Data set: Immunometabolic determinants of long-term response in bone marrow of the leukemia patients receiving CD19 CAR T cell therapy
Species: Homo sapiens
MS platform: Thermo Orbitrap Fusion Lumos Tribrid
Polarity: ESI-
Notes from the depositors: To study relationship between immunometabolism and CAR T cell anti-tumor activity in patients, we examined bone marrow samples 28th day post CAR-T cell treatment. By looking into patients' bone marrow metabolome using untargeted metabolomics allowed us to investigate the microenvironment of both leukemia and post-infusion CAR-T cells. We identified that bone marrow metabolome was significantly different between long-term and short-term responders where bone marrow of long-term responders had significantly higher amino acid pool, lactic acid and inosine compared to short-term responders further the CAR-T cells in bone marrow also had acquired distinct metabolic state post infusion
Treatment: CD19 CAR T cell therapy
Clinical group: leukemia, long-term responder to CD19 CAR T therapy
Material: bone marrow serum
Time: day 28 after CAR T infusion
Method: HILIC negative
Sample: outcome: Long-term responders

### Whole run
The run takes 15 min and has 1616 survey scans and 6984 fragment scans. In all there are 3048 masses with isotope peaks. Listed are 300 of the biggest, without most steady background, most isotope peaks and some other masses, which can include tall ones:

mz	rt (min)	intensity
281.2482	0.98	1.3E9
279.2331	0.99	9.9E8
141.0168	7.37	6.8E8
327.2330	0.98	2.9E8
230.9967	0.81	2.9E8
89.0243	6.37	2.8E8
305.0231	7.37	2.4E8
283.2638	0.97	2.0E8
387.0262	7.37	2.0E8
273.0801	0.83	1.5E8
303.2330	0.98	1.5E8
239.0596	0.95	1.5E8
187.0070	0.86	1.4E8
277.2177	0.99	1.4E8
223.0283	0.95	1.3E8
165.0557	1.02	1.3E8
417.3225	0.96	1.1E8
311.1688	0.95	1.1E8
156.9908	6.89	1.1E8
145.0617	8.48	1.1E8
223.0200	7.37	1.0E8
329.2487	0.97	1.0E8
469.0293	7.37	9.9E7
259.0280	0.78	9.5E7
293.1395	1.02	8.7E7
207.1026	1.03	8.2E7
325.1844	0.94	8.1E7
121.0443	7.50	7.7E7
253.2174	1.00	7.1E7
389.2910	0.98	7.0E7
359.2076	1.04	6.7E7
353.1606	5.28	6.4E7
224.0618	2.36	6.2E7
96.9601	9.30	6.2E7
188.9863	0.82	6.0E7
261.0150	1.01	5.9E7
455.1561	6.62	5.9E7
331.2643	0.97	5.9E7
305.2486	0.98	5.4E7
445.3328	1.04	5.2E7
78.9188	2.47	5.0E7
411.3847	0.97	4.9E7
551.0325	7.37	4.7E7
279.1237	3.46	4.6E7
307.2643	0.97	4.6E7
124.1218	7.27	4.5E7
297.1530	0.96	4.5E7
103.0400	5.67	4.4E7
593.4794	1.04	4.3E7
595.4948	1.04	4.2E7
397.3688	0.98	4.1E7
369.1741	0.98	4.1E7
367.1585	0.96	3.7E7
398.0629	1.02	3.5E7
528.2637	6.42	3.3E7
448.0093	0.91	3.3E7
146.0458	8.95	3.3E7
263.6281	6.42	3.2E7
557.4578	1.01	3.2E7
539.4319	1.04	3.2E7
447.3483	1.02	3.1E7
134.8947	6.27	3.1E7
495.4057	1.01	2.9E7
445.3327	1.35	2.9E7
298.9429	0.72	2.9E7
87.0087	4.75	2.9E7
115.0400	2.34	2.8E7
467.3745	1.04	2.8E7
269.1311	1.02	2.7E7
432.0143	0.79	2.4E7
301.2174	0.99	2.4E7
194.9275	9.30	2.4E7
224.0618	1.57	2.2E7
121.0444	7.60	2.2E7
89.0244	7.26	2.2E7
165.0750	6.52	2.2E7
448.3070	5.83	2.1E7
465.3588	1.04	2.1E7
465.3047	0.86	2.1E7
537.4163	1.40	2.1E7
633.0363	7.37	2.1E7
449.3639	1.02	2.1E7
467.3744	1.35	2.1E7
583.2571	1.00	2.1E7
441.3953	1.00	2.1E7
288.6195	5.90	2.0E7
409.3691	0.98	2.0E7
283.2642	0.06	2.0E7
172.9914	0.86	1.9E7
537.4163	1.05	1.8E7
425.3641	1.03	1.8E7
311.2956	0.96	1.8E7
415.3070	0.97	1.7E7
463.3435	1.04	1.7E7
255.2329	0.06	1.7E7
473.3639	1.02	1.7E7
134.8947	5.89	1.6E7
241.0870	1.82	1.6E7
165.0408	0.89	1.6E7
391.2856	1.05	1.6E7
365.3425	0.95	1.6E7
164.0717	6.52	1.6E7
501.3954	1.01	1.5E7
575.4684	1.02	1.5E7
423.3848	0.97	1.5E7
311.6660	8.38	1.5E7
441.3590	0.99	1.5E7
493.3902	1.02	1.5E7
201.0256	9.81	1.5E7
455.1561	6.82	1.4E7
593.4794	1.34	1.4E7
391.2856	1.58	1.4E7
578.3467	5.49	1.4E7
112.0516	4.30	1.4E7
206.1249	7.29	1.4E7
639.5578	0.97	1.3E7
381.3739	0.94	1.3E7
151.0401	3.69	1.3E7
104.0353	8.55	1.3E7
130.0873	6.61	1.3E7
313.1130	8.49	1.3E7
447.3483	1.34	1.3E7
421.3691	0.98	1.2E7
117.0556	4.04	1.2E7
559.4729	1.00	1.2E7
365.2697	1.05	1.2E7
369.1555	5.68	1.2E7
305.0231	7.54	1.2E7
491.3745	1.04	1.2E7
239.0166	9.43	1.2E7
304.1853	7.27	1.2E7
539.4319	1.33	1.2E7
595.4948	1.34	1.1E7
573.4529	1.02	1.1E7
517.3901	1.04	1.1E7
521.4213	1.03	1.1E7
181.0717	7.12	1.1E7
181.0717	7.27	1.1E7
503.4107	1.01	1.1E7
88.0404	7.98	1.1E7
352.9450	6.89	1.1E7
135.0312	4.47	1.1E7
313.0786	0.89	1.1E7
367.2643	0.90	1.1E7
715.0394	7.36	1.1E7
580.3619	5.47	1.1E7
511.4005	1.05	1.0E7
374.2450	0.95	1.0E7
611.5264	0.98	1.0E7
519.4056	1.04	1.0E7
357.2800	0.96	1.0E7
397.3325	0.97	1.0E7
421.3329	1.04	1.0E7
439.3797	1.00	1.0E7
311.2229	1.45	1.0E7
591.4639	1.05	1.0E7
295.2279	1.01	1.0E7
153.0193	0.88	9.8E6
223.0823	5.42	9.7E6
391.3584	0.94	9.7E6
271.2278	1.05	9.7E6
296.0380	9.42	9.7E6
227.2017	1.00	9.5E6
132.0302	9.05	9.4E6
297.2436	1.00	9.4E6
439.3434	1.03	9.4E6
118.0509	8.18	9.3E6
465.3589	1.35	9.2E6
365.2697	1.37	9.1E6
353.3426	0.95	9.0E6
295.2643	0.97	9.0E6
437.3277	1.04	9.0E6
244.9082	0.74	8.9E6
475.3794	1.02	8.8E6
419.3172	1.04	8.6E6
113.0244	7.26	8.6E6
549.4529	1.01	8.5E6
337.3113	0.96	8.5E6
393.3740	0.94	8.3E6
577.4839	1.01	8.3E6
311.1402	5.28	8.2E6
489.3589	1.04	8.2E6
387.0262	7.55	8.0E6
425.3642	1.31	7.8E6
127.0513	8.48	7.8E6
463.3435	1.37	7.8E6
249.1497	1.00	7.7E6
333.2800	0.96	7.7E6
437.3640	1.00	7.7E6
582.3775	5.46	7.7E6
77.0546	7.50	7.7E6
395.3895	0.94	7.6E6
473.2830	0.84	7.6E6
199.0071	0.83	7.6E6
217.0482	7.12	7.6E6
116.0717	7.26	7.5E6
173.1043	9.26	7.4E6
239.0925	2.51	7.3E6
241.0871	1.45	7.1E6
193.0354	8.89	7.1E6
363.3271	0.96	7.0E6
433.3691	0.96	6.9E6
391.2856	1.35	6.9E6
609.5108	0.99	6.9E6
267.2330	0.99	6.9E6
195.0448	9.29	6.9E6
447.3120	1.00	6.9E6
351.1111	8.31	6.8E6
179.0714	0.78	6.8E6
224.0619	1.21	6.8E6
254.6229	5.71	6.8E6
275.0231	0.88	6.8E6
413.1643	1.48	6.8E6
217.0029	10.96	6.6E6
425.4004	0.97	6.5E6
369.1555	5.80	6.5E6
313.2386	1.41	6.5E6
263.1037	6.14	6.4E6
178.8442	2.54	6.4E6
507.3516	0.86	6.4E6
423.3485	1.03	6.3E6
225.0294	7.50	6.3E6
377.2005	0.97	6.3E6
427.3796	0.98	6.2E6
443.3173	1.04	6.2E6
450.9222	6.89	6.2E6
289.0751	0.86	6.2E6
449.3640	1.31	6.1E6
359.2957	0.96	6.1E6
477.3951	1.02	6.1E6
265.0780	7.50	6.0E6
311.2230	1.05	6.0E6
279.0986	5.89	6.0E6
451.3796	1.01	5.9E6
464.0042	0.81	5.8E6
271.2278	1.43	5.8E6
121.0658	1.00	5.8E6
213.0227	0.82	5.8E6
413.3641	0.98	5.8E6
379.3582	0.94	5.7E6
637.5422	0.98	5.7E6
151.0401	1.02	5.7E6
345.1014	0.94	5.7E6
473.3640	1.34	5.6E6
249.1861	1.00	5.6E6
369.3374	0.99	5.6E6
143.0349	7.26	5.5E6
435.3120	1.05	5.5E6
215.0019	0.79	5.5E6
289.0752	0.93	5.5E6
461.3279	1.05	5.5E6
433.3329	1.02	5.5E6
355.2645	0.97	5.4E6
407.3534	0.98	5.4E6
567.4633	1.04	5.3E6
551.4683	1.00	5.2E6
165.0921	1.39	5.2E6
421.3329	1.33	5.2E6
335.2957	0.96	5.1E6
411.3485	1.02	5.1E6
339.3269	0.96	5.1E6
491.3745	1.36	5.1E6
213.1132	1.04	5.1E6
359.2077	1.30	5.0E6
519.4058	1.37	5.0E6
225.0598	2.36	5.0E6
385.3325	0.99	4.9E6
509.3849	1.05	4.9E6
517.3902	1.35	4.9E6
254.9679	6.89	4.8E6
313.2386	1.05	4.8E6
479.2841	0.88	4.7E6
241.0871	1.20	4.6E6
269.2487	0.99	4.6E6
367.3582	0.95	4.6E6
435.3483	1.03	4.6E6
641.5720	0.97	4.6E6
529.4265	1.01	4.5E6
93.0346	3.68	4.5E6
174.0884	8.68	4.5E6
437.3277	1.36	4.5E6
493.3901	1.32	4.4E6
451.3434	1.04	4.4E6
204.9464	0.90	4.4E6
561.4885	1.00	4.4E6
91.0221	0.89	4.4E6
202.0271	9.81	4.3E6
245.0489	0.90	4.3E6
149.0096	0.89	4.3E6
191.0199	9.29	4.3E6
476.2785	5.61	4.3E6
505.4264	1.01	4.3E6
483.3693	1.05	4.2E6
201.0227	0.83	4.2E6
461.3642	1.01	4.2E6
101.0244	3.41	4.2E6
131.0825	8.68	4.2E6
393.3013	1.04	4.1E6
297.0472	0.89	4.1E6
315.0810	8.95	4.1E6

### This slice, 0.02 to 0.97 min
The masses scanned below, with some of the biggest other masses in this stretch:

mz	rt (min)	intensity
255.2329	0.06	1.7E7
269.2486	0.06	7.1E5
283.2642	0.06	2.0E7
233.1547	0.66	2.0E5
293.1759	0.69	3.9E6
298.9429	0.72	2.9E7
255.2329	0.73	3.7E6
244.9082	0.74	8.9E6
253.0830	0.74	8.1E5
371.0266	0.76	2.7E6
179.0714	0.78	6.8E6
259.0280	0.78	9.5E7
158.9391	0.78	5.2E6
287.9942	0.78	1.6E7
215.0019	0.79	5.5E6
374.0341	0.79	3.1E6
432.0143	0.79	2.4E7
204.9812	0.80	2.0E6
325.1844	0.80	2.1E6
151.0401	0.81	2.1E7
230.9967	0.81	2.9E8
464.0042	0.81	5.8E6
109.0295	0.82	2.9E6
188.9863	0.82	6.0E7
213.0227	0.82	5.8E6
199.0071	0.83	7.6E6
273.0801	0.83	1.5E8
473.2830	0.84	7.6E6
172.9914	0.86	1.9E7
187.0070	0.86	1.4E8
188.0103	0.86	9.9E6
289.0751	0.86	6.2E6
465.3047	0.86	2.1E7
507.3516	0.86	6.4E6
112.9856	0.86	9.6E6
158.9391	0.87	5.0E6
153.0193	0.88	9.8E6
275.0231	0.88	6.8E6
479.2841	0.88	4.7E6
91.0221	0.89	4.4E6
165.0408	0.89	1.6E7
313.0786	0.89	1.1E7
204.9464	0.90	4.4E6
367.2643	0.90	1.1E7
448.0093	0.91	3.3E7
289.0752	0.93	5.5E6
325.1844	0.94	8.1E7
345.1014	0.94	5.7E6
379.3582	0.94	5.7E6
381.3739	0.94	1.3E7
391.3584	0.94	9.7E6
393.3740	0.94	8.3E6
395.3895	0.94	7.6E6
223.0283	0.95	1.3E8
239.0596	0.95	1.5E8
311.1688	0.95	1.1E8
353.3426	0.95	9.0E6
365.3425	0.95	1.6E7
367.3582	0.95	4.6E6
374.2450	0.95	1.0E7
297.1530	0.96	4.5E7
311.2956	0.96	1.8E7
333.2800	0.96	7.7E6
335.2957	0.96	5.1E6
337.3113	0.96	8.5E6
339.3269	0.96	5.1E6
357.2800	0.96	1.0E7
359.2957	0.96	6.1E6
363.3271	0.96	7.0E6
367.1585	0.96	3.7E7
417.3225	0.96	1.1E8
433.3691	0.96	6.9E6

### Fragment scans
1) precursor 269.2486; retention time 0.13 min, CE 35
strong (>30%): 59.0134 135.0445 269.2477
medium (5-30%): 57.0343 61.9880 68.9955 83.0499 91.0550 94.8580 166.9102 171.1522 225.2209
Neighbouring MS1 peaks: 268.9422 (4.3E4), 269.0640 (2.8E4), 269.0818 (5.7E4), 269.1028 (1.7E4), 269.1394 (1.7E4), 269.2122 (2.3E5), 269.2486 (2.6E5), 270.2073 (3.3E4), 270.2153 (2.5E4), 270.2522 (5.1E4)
Ion formula probably C17H33O2-. The spectrum may be mixed.

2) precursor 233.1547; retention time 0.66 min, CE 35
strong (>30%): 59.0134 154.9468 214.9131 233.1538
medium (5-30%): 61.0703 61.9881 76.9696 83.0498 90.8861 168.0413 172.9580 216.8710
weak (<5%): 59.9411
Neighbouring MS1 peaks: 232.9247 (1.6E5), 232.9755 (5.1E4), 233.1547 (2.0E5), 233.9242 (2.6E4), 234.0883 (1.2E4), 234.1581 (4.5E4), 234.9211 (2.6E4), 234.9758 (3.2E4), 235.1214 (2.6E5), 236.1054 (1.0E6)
Ion formula probably C15H21O2-. This ion alone may not settle the call. (p = 0.73) The spectrum may be mixed.
Peaks: 59.0134: C2H3O2-; 83.0498: C5H7O-; 233.1538: precursor

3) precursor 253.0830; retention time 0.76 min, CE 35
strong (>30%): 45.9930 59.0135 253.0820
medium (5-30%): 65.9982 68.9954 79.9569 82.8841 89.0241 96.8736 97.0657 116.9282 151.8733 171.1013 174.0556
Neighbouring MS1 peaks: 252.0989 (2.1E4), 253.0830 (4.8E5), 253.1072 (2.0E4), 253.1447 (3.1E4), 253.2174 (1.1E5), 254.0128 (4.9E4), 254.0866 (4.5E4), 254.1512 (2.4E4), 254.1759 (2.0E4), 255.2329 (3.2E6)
C11H13N2O5-; most likely C11H14N2O5 as [M-H]-. No structure assigned. This scan alone may not settle the call. (p = 0.89).
Peaks: 59.0135: C2H3O2-; 65.9982: C3NO-; 89.0241: C3H5O3-; 97.0657: C6H9O-; 174.0556: C10H8NO2- (loss of CH5NO3); 253.0820: precursor

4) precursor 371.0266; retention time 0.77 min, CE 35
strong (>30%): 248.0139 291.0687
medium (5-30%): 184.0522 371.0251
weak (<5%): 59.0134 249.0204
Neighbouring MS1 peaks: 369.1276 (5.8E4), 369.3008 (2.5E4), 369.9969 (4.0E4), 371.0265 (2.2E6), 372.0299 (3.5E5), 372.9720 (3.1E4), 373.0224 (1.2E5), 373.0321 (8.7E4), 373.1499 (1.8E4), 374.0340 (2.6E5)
Precursor loses SO3 to 291.0687. Tentative formulas, best first: C15H15O7S2-, score 0.30. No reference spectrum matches.

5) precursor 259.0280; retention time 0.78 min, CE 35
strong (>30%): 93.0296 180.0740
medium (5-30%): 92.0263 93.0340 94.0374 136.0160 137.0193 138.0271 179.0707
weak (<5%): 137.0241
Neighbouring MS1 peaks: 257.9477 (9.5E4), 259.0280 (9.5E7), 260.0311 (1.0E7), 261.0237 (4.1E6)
Composition C10H11O6S-; not identified further. This scan alone may not settle the call. Much of the strong signal is not assigned to this ion.

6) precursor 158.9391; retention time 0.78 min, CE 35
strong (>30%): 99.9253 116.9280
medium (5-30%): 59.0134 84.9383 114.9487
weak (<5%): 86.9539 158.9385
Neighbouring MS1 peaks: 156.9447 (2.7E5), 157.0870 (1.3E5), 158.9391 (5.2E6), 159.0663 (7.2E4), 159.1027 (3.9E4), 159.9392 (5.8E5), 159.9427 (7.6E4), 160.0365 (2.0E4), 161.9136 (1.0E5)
Reads as inorganic or metal-containing ion. (p = 0.80)

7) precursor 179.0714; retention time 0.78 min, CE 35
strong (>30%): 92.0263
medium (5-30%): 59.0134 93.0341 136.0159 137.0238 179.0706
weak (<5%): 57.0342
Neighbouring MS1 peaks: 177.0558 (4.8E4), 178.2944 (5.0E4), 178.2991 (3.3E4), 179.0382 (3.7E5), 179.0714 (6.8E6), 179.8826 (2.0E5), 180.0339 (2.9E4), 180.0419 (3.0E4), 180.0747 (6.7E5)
Comes out with scan 5, whose fragments include this mass, so it may be a piece formed before the scan. From this scan alone: Level 2: Propylparaben | C10H12O3 | [M-H]- | CCCOC(=O)c1ccc(O)cc1 No standard was run, so an isomer is possible. Compound class: Benzenoids > Benzene and substituted derivatives.
Peaks: 57.0342: C3H5O-; 92.0263: C6H4O-•; 93.0341: C6H5O- (piece *c1ccc(O)cc1); 137.0238: C7H5O3- (loss of C3H6); 179.0706: precursor

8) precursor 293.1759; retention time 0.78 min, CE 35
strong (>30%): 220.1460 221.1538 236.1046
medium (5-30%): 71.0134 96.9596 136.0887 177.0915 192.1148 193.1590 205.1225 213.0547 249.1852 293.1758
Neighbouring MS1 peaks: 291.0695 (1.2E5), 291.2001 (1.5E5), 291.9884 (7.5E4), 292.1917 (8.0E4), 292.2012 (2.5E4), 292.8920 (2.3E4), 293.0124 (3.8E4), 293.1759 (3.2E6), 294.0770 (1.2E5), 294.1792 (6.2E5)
[M-H]- of C17H26O4; probably CC(C)(C)C1=CC(O)(CCC(=O)O)C=C(C(C)(C)C)C1=O or a near isomer. (p = 0.83). Likely class: Prenol lipids.
Peaks: 71.0134: C3H3O2-; 136.0887: C9H12O-•; 177.0915: C11H13O2-; 192.1148: C12H16O2-•; 193.1590: C13H21O-; 205.1225: C13H17O2- (loss of C4H8O2); 220.1460: C14H20O2-•; 221.1538: C14H21O2- (loss of C3H4O2); 236.1046: C13H16O4-•; 249.1852: C16H25O2- (loss of CO2); 293.1758: precursor
Chance of each structure for C17H26O4 [M-H]-: 0.48 CC(C)(C)C1=CC(O)(CCC(=O)O)C=C(C(C)(C)C)C1=O; 0.52 something else

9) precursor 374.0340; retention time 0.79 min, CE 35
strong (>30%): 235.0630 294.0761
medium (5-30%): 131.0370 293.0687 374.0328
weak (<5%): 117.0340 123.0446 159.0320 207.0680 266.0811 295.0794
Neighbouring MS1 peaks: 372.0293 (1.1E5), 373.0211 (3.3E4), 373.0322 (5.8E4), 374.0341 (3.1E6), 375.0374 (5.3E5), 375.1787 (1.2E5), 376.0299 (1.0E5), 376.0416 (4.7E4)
Ion formula probably C17H12NO7S-. (p = 0.64).
Peaks: 123.0446: C7H7O2-; 131.0370: C8H5NO-•; 235.0630: C15H9NO2-•; 266.0811: C16H12NO3-; 293.0687: C17H11NO4-•; 294.0761: C17H12NO4- (loss of SO3); 374.0328: precursor

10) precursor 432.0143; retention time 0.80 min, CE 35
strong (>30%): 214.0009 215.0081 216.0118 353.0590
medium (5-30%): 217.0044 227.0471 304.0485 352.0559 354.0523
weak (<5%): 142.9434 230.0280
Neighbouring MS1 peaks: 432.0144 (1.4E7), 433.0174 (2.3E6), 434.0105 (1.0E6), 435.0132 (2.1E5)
C15H12F2N3O6S2-; most likely C15H13F2N3O6S2 as [M-H]-. No structure assigned. This scan alone may not settle the call. (p = 0.84).
Peaks: 304.0485: C14H9FN2O5-•; 352.0559: C15H12F2N3O3S- (loss of SO3); 354.0523: C14H10F2N3O6- (loss of CH2S2)
Chance of each structure for C15H13F2N3O6S2 [M-H]-: 0.13 COc1c(OS(=O)(=O)O)ccnc1CSc1nc2ccc(OC(F)F)cc2[nH]1 (in silico); 0.87 something else

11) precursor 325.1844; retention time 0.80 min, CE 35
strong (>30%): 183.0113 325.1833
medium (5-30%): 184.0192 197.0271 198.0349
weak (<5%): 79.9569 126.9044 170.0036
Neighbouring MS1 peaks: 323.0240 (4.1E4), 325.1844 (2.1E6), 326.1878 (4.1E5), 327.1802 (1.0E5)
Tentatively 4-dodecan-6-ylbenzenesulfonic acid, CCCCCCC(CCCCC)c1ccc(S(=O)(=O)O)cc1 or a related isomer (C18H30O3S, [M-H]-). (p = 0.52). Likely class: Benzene and substituted derivatives.
Peaks: 183.0113: C8H7O3S-; 184.0192: C8H8O3S-•; 197.0271: C9H9O3S-; 325.1833: precursor

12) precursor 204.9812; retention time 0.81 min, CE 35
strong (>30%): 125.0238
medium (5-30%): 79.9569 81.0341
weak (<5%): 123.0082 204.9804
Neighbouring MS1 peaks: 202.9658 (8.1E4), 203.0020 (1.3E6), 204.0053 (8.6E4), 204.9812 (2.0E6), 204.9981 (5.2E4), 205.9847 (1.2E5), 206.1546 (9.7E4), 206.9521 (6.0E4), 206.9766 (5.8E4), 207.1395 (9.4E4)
C6H5O6S-; most likely C6H6O6S as [M-H]-. No structure assigned. (p = 0.98). Likely class: Organic sulfuric acids and derivatives.
Peaks: 81.0341: C5H5O-; 125.0238: C6H5O3- (loss of SO3); 204.9804: precursor
Chance of each structure for C6H6O6S [M-H]-: 0.06 Pyrogallol-2-O-sulfate, O=S(=O)(O)Oc1c(O)cccc1O; 0.06 4-hydroxycatechol sulfate, O=S(=O)(O)Oc1cc(O)ccc1O; 0.04 Pyrogallol-1-O-sulphate, O=S(=O)(O)Oc1cccc(O)c1O; 0.04 (3,4-dihydroxyphenyl) hydrogen sulfate, O=S(=O)(O)Oc1ccc(O)c(O)c1 (in silico); 0.80 something else

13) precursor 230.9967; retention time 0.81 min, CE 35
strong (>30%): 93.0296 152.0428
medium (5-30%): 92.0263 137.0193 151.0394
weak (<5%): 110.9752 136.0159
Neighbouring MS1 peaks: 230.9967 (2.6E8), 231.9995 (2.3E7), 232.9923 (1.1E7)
Composition C8H7O6S-; not identified further. This scan alone may not settle the call. Much of the strong signal is not assigned to this ion.

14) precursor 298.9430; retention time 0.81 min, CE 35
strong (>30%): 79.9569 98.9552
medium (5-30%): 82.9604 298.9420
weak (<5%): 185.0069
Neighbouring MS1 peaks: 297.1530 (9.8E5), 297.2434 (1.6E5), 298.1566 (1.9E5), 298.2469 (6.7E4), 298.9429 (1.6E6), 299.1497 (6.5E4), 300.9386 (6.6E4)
Reads as inorganic or metal-containing ion. (p = 0.80)

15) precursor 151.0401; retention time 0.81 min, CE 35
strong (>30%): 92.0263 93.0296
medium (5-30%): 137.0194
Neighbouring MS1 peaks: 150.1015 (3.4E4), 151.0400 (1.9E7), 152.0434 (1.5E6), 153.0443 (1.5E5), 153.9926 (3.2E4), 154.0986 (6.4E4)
Appears at about the same time as scan 13, whose fragments include this mass, so it may be a piece formed before the scan. Without that clue: C8H7O3-; most likely C8H8O3 as [M-H]-. No structure assigned. Much of the strong signal is not assigned to this ion.

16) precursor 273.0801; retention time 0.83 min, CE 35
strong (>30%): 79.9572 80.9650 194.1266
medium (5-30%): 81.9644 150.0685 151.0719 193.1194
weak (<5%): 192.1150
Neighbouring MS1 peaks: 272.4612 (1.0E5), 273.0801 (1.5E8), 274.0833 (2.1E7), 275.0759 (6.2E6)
C12H17O5S-; most likely C12H18O5S as [M-H]-. No structure assigned. (p = 0.93). Likely class: Organic sulfuric acids and derivatives. This scan alone may not settle the call.
Peaks: 80.9650: HO3S-; 150.0685: C9H10O2-•
Chance of each structure for C12H18O5S [M-H]-: 0.08 [4-hydroxy-3,5-di(propan-2-yl)phenyl] hydrogen sulfate, CC(C)c1cc(OS(=O)(=O)O)cc(C(C)C)c1O; 0.05 CC(C)c1cc(OS(=O)(=O)O)c(C(C)C)cc1O (in silico); 0.87 something else

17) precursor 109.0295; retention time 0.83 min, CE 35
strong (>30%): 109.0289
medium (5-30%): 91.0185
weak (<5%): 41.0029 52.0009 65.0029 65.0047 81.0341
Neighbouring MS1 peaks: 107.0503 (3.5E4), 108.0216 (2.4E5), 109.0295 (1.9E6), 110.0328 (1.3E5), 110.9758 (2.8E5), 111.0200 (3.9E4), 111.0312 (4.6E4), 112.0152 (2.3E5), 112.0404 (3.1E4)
Composition C6H5O2-; not identified further. (p = 1.00). Likely class: Phenols.
Peaks: 41.0029: C2HO- (loss of C4H4O); 65.0029: C4HO- (loss of C2H4O); 81.0341: C5H5O- (loss of CO); 109.0289: precursor

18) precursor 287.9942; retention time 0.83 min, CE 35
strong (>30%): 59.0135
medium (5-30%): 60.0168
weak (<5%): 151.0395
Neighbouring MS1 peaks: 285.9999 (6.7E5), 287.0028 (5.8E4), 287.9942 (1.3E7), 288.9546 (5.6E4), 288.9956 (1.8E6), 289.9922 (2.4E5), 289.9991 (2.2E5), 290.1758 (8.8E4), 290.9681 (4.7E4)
Low-mass fragments fit 59.0135 C2H3O2-. Tentative formulas, best first: C8H8N3O5P2-, score 0.35. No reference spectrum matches.

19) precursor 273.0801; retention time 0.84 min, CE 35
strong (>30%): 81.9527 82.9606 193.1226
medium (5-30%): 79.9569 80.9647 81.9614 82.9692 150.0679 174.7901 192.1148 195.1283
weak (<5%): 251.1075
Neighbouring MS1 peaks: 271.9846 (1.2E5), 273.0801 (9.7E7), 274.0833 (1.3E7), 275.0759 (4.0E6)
Composition C12H17O5S-; not identified further. This scan alone may not settle the call. Much of the strong signal is not assigned to this ion.

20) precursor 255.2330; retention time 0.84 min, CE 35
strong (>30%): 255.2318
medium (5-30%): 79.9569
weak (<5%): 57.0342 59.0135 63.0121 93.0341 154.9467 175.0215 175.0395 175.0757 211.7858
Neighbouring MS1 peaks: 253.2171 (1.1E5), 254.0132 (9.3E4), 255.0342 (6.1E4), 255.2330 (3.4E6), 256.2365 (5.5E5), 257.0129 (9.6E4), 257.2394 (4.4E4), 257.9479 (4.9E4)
Ion formula probably C16H31O2-.

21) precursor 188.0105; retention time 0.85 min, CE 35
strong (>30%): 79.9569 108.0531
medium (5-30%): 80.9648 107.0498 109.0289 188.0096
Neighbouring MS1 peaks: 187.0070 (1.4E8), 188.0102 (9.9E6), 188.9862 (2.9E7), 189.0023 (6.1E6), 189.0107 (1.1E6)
Composition C7H7O4S-; not identified further. The selected precursor is its M+1 isotope peak.

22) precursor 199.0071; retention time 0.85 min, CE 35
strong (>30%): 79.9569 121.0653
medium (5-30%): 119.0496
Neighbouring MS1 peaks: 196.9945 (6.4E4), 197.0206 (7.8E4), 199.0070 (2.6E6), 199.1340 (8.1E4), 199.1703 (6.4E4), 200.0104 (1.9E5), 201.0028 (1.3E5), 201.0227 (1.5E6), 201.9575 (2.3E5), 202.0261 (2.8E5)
C8H7O4S-; most likely C8H8O4S as [M-H]-. No structure assigned. Much of the strong signal is not assigned to this ion.

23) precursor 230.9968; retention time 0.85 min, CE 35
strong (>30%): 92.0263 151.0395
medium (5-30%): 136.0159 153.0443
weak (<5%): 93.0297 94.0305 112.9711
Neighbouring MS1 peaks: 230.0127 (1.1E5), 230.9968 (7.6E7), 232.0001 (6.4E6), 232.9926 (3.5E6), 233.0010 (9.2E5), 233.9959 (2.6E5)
Tentatively methyl-4-hydroxybenzoate O-sulfate, COC(=O)c1ccc(OS(=O)(=O)O)cc1 or a related isomer (C8H8O6S, [M-H]-). (p = 0.51).
Peaks: 92.0263: C6H4O-•; 136.0159: C7H4O3-•; 151.0395: C8H7O3- (loss of SO3)
Chance of each structure for C8H8O6S [M-H]-: 0.44 methyl-4-hydroxybenzoate O-sulfate, COC(=O)c1ccc(OS(=O)(=O)O)cc1; 0.04 Vanillin-4-sulfate, COc1cc(C=O)ccc1OS(=O)(=O)O; 0.03 COC(=O)c1cccc(OS(=O)(=O)O)c1 (in silico); 0.49 something else

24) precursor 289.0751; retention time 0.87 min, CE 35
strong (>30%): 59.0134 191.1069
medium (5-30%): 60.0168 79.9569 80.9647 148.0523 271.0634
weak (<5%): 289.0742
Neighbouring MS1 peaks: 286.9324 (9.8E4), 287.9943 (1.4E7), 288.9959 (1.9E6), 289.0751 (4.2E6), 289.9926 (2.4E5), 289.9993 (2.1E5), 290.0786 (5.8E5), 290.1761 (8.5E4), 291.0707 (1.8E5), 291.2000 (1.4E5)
Ion formula probably C12H17O6S-. (p = 0.58).
Peaks: 59.0134: C2H3O2-; 80.9647: HO3S-; 148.0523: C9H8O2-•; 191.1069: C12H15O2- (loss of H2O4S); 271.0634: C12H15O5S- (loss of H2O); 289.0742: precursor

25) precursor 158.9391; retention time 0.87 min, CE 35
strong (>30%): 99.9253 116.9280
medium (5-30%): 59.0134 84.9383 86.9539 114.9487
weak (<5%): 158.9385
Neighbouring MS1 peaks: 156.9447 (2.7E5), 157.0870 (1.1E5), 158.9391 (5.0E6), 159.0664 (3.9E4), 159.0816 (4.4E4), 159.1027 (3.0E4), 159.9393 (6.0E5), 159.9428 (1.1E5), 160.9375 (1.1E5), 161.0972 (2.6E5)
Reads as inorganic or metal-containing ion. (p = 0.80)

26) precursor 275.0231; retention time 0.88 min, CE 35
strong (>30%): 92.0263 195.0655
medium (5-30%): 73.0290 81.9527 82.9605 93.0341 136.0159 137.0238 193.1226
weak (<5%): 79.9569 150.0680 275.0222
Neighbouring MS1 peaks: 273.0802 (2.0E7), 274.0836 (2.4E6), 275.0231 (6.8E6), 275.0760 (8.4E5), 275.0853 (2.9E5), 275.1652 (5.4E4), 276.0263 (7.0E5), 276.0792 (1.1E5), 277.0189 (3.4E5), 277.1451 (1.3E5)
C10H11O7S-; most likely C10H12O7S as [M-H]-. No structure assigned. (p = 0.98). Likely class: Benzene and substituted derivatives.
Peaks: 73.0290: C3H5O2-; 92.0263: C6H4O-•; 93.0341: C6H5O-; 136.0159: C7H4O3-•; 137.0238: C7H5O3-; 195.0655: C10H11O4- (loss of SO3); 275.0222: precursor
Chance of each structure for C10H12O7S [M-H]-: 0.12 COCCOC(=O)c1ccc(OS(=O)(=O)O)cc1 (in silico); 0.88 something else

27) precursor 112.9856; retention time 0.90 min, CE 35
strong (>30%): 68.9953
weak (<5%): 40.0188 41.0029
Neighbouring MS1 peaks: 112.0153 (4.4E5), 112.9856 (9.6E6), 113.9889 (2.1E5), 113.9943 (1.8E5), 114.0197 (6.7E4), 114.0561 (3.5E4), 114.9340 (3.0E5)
Tentatively Trifluoroacetic acid, O=C(O)C(F)(F)F or a related isomer (C2HF3O2, [M-H]-). (p = 0.52). Likely class: Carboxylic acids and derivatives.
Peaks: 68.9953: CF3- (loss of CO2)
Chance of each structure for C2HF3O2 [M-H]-: 0.49 Trifluoroacetic acid, O=C(O)C(F)(F)F; 0.51 something else

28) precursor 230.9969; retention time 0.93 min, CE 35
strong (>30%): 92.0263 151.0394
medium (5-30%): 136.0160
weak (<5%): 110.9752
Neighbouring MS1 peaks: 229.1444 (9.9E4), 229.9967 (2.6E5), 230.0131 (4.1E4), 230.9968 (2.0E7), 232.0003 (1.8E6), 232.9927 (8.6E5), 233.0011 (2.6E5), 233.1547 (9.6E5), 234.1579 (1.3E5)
Tentatively methyl-4-hydroxybenzoate O-sulfate, COC(=O)c1ccc(OS(=O)(=O)O)cc1 or a related isomer (C8H8O6S, [M-H]-). (p = 0.51).
Peaks: 92.0263: C6H4O-•; 136.0160: C7H4O3-•; 151.0394: C8H7O3- (loss of SO3)
Chance of each structure for C8H8O6S [M-H]-: 0.45 methyl-4-hydroxybenzoate O-sulfate, COC(=O)c1ccc(OS(=O)(=O)O)cc1; 0.04 Vanillin-4-sulfate, COc1cc(C=O)ccc1OS(=O)(=O)O; 0.03 COC(=O)c1cccc(OS(=O)(=O)O)c1 (in silico); 0.48 something else

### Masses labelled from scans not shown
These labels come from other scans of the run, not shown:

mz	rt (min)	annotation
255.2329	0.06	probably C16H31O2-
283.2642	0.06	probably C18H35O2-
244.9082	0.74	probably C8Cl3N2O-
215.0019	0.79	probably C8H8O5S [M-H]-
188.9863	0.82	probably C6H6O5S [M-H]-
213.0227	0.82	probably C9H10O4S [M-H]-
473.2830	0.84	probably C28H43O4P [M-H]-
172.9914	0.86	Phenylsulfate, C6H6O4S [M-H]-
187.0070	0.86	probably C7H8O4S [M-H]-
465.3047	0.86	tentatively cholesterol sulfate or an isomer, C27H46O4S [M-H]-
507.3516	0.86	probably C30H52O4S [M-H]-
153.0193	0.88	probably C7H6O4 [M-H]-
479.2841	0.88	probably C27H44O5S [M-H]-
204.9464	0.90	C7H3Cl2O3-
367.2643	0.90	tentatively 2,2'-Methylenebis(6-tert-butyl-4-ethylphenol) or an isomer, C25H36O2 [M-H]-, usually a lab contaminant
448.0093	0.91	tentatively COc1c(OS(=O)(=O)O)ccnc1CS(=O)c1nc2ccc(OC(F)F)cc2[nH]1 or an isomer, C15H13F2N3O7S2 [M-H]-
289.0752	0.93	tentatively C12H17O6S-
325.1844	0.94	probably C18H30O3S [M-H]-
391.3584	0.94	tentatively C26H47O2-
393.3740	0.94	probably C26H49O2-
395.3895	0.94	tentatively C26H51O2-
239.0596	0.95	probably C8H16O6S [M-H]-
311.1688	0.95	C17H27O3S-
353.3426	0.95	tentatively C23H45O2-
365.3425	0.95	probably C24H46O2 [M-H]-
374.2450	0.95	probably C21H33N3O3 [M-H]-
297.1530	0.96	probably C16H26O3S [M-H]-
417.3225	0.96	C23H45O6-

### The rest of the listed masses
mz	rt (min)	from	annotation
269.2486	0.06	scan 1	tentatively C17H33O2- (the spectrum may be mixed)
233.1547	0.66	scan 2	tentatively C15H21O2- (the spectrum may be mixed)
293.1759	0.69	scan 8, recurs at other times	likely CC(C)(C)C1=CC(O)(CCC(=O)O)C=C(C(C)(C)C)C1=O or an isomer, C17H26O4 [M-H]-, usually a lab contaminant (perhaps background, or a peak's tail)
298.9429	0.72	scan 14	probably an inorganic or metal-containing ion
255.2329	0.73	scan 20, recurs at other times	tentatively C16H31O2- (perhaps background, or a peak's tail)
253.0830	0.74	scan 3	probably C11H14N2O5 [M-H]-
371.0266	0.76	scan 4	unlabelled
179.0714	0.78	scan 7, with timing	putatively Propylparaben, C10H12O3 [M-H]-, though it may just be an in-source fragment of the molecule that gives 259.0280 (C10H11O6S-)
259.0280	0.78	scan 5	probably C10H11O6S- (the spectrum may be mixed)
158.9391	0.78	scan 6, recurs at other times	probably an inorganic or metal-containing ion (perhaps background, or a peak's tail)
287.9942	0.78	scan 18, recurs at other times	unlabelled (perhaps background, or a peak's tail)
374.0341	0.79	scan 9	tentatively C17H12NO7S-
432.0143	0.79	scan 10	probably C15H13F2N3O6S2 [M-H]-
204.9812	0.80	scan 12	probably C6H6O6S [M-H]-
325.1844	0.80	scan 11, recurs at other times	tentatively 4-dodecan-6-ylbenzenesulfonic acid or an isomer, C18H30O3S [M-H]-, usually a lab contaminant (perhaps background, or a peak's tail)
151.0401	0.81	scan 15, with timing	C8H7O3-, probably an in-source fragment of the molecule that gives 230.9967 (tentatively methyl-4-hydroxybenzoate O-sulfate or an isomer)
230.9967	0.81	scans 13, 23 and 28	tentatively methyl-4-hydroxybenzoate O-sulfate or an isomer, C8H8O6S [M-H]-
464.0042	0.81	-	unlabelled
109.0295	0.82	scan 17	C6H5O2-
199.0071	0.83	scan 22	probably C8H8O4S [M-H]- (the spectrum may be mixed)
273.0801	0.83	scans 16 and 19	probably C12H18O5S [M-H]-
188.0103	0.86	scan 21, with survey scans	probably an isotope peak of 187.0070
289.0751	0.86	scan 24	tentatively C12H17O6S-
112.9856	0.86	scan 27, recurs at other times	tentatively Trifluoroacetic acid or an isomer, C2HF3O2 [M-H]-, usually a lab contaminant (perhaps background, or a peak's tail)
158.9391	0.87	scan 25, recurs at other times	probably an inorganic or metal-containing ion (perhaps background, or a peak's tail)
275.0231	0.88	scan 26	probably C10H12O7S [M-H]-
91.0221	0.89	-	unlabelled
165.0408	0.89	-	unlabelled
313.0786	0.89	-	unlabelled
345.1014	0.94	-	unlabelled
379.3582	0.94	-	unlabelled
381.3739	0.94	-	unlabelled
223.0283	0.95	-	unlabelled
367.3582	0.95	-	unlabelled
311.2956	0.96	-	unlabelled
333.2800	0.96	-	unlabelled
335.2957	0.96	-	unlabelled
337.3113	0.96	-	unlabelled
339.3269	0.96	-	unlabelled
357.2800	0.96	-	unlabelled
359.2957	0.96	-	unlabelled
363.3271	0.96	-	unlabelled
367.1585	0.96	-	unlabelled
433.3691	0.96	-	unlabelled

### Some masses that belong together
- At 0.81 min, 2 masses probably come from one molecule, tentatively methyl-4-hydroxybenzoate O-sulfate or an isomer (C8H8O6S): 230.9967 [M-H]- and 151.0401 fragment.